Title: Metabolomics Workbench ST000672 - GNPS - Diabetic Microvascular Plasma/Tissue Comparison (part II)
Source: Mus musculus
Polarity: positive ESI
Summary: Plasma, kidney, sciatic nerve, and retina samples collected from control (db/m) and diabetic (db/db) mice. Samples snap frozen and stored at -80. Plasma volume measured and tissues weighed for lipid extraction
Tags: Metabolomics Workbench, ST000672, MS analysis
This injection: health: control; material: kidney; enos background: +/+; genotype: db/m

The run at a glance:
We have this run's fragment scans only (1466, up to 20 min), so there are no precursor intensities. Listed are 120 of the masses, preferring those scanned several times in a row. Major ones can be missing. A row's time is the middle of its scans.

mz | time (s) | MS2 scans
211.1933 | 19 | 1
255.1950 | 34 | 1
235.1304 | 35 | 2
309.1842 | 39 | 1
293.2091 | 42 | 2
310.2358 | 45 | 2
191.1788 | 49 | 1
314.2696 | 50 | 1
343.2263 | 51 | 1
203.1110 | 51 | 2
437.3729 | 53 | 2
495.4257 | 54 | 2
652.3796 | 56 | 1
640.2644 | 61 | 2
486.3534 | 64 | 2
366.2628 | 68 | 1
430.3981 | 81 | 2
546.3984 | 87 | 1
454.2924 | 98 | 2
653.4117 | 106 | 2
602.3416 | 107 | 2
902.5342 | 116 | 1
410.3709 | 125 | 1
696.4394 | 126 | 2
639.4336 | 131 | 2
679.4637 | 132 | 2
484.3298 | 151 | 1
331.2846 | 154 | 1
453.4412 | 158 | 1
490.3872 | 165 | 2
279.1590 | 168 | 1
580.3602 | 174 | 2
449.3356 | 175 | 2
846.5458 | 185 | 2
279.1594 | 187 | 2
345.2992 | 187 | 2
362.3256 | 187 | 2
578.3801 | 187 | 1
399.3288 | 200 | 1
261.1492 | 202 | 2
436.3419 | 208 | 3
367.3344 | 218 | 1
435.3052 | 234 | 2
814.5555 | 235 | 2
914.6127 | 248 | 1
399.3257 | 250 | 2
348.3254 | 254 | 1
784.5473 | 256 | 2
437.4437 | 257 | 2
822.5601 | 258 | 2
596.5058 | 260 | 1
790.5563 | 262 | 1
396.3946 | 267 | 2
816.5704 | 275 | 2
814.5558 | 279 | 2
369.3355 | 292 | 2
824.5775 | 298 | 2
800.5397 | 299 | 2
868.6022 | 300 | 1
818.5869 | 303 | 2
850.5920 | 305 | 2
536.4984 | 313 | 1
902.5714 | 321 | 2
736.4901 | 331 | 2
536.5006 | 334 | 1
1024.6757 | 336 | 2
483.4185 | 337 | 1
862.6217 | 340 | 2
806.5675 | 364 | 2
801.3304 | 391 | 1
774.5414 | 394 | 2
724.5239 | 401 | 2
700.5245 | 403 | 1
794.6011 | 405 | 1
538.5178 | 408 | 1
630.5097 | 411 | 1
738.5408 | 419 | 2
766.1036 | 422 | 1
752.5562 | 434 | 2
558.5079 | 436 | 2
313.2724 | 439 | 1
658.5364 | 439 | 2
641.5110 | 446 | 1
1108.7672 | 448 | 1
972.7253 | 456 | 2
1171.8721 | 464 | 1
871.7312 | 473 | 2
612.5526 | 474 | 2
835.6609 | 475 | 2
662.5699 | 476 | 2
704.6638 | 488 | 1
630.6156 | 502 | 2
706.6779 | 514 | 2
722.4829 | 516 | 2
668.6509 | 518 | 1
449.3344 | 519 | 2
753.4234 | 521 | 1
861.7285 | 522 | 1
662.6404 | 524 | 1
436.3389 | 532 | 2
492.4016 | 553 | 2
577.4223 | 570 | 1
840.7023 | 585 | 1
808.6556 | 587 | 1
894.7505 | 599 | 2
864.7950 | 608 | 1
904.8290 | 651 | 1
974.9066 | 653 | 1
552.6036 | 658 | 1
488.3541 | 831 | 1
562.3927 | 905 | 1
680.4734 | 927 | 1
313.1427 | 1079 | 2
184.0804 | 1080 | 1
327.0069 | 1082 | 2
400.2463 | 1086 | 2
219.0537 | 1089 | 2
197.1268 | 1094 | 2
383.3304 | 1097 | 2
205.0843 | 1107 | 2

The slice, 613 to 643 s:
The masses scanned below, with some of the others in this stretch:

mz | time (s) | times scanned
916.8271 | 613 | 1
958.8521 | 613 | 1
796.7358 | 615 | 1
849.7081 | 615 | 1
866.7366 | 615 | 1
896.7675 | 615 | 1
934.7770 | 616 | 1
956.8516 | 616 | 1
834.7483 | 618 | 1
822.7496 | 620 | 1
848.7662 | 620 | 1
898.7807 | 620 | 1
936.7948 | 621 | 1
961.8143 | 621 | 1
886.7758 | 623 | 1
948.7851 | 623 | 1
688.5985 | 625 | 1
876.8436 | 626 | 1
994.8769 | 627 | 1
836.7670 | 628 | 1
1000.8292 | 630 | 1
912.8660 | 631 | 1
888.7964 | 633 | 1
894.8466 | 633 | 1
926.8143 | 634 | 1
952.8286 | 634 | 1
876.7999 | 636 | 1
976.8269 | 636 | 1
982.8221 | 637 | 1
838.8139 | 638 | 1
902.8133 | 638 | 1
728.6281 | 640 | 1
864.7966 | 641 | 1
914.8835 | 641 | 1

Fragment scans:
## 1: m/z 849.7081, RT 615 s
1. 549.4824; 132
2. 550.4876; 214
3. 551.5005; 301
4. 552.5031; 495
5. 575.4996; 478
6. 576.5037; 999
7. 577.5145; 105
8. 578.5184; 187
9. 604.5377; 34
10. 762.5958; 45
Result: Tentative composition C52H97O8+.

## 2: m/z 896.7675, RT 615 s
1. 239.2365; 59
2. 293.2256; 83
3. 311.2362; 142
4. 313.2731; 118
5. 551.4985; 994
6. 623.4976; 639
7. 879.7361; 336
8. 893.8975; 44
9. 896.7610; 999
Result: Formula only (level 4): ion C57H102NO6+; adduct uncertain.
Annotated peaks:
896.7610 C57H102NO6+ precursor
313.2731 C19H37O3+
311.2362 C22H31O+
293.2256 C22H29+
239.2365 C16H31O+

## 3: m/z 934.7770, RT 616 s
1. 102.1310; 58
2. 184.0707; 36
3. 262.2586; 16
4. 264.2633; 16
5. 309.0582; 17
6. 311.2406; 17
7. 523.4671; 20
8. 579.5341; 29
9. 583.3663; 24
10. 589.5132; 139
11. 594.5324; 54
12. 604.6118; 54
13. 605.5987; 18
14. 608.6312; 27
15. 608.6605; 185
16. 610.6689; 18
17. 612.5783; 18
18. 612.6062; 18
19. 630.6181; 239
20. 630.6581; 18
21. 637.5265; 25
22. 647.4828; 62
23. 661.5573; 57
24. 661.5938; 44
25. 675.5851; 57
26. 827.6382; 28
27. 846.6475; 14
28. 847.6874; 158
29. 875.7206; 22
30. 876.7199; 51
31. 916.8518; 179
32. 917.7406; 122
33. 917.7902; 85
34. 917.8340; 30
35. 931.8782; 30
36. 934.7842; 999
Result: Tentative composition C60H104NO6+.

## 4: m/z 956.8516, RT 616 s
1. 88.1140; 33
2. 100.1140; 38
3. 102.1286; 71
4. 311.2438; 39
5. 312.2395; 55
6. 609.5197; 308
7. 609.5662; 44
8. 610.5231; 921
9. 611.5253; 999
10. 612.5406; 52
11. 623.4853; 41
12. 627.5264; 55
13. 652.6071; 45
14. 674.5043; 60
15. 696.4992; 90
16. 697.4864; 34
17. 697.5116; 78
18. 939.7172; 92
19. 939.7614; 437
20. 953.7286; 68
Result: Tentative composition C61H114NO6+. This scan alone may not settle the call.

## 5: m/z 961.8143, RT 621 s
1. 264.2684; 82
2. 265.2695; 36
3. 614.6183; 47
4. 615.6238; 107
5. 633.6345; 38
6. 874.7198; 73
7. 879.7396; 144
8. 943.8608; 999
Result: Tentative composition C61H110NaO6+. Another ion of the same compound would help confirm this.

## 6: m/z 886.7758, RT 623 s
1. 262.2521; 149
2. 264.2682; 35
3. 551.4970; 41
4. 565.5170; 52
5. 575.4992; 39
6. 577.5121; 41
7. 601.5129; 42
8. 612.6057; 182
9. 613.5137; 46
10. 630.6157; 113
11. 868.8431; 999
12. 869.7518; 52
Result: The ion is C56H104NO6+.

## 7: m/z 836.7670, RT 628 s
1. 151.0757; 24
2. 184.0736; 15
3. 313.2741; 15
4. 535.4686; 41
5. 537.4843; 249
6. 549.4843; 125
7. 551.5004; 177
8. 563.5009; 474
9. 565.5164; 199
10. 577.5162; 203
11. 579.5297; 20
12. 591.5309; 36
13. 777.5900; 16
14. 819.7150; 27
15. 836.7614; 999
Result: Level 3: TG 49:1 | C52H98O6 | [M+NH4]+.
Annotated peaks:
836.7614 C52H102NO6+ precursor
591.5309 C38H71O4+
577.5162 C37H69O4+
565.5164 C36H69O4+
563.5009 C36H67O4+
551.5004 C35H67O4+
549.4843 C35H65O4+
537.4843 C34H65O4+
535.4686 C34H63O4+
151.0757 C9H11O2+

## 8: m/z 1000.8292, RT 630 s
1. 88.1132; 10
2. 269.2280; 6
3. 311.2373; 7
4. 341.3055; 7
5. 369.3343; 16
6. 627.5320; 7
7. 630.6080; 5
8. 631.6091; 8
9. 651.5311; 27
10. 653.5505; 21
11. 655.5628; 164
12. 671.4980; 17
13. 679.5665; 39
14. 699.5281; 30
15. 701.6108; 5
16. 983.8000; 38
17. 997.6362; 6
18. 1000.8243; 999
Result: Level 3: TG 62:10 | C65H106O6 | [M+NH4]+. Only the total of carbons and double bonds is known.
Annotated peaks:
1000.8243 C65H110NO6+ precursor
983.8000 C65H107O6+ (loss of NH3)
679.5665 C45H75O4+
655.5628 C43H75O4+
653.5505 C43H73O4+
651.5311 C43H71O4+
627.5320 C41H71O4+
369.3343 C23H45O3+
341.3055 C21H41O3+
311.2373 C22H31O+
88.1132 C5H14N+

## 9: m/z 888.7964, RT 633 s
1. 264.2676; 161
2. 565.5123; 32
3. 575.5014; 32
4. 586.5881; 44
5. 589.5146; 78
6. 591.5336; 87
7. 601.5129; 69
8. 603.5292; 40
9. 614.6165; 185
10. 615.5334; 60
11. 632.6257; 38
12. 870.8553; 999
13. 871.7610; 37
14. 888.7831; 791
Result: The ion is C56H106NO6+. This scan alone may not settle the call.

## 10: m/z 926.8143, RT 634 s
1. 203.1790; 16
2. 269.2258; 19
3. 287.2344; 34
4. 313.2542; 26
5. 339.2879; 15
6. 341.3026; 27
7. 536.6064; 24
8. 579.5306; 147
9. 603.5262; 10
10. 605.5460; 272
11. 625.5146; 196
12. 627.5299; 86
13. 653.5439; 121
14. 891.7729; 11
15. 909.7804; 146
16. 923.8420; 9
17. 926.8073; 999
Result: Formula only (level 4): ion C59H108NO6+; adduct uncertain.
Annotated peaks:
926.8073 C59H108NO6+ precursor
627.5299 C41H71O4+
625.5146 C41H69O4+
605.5460 C39H73O4+
579.5306 C37H71O4+
341.3026 C21H41O3+
339.2879 C21H39O3+
313.2542 C22H33O+
269.2258 C20H29+
203.1790 C15H23+

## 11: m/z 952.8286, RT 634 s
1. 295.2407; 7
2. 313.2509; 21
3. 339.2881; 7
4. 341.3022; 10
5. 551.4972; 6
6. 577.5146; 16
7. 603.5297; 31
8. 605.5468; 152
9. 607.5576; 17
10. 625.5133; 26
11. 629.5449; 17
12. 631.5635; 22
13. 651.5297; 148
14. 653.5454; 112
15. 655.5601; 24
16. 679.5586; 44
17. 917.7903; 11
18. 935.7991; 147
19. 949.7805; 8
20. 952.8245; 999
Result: The ion is C61H110NO6+. (p = 1.00).
Annotated peaks:
952.8245 C61H110NO6+ precursor
935.7991 C61H107O6+ (loss of NH3)
917.7903 C61H105O5+ (loss of H2O + NH3)
653.5454 C43H73O4+
651.5297 C43H71O4+
631.5635 C41H75O4+
605.5468 C39H73O4+
577.5146 C37H69O4+
339.2881 C21H39O3+
313.2509 C22H33O+
295.2407 C22H31+

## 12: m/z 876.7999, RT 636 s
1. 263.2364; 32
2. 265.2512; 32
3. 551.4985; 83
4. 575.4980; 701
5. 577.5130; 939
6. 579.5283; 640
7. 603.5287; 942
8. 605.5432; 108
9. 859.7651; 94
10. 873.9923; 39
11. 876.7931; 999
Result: Level 3: TG 52:2 | C55H102O6 | [M+NH4]+.

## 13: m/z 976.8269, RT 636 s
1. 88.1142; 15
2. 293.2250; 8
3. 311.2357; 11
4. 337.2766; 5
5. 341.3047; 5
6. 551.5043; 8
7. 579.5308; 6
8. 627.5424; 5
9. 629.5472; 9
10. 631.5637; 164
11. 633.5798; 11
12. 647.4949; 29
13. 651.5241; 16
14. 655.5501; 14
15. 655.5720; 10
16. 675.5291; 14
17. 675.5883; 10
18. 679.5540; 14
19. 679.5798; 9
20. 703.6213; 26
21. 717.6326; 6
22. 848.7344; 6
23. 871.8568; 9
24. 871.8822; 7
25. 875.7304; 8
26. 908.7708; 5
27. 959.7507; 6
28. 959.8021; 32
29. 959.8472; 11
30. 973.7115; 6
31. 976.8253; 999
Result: C63H110NO6+; most likely C63H106O6 as [M+NH4]+. No structure assigned. (p = 0.93). Class: Glycerolipids.
Annotated peaks:
976.8253 C63H110NO6+ precursor
959.8021 C63H107O6+ (loss of NH3)
703.6213 C45H83O5+
675.5883 C43H79O5+
633.5798 C41H77O4+
631.5637 C41H75O4+
629.5472 C41H73O4+
551.5043 C35H67O4+
311.2357 C22H31O+
293.2250 C22H29+

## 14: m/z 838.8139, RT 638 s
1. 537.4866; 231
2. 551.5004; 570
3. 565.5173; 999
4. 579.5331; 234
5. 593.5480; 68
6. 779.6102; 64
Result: Tentative composition C53H108NO5+. Some main peaks are unassigned, so the spectrum may be mixed.

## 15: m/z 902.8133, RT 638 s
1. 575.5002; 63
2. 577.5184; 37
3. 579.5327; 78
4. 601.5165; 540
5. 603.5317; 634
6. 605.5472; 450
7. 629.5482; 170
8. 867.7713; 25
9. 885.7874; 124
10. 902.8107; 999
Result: Lipid: TG 54:3 (C57H104O6, [M+NH4]+).
Annotated peaks:
902.8107 C57H108NO6+ precursor
885.7874 C57H105O6+ (loss of NH3)
629.5482 C41H73O4+
605.5472 C39H73O4+
603.5317 C39H71O4+
601.5165 C39H69O4+
579.5327 C37H71O4+
577.5184 C37H69O4+
575.5002 C37H67O4+

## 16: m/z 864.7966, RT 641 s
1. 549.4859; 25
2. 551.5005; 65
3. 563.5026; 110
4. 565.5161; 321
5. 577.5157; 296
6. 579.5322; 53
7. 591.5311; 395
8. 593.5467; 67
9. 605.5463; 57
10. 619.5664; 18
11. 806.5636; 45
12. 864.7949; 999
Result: [M+NH4]+ of TG 51:1, C54H102O6 (rule-based lipid annotation).
Annotated peaks:
864.7949 C54H106NO6+ precursor
619.5664 C40H75O4+
605.5463 C39H73O4+
593.5467 C38H73O4+
591.5311 C38H71O4+
579.5322 C37H71O4+
577.5157 C37H69O4+
565.5161 C36H69O4+
563.5026 C36H67O4+
551.5005 C35H67O4+
549.4859 C35H65O4+

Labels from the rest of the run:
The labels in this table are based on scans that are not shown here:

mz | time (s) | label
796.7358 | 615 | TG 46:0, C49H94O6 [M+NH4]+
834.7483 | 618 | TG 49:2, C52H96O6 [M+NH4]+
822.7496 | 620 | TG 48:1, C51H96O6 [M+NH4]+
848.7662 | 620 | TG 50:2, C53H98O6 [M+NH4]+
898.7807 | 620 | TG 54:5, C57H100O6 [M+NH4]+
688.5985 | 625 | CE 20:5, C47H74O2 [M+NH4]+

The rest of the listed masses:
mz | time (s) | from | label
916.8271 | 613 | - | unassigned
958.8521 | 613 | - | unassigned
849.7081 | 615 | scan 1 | tentatively C52H97O8+
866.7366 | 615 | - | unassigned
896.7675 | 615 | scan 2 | C57H102NO6+
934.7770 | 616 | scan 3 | tentatively C60H104NO6+
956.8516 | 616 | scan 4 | tentatively C61H114NO6+
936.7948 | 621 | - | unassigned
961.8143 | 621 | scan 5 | tentatively C61H110NaO6+
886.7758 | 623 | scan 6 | probably C56H104NO6+
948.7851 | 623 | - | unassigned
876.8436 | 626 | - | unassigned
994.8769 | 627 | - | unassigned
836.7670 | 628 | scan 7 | TG 49:1, C52H98O6 [M+NH4]+
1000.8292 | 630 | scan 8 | TG 62:10, C65H106O6 [M+NH4]+
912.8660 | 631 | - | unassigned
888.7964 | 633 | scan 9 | probably C56H106NO6+
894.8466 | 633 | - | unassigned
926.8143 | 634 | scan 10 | C59H108NO6+
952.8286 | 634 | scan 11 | C61H110NO6+
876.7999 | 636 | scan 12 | TG 52:2, C55H102O6 [M+NH4]+
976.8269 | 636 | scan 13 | probably C63H106O6 [M+NH4]+
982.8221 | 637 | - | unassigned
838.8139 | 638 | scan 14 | tentatively C53H108NO5+ (the spectrum may be mixed)
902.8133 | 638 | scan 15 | TG 54:3, C57H104O6 [M+NH4]+
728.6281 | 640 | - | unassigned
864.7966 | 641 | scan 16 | TG 51:1, C54H102O6 [M+NH4]+
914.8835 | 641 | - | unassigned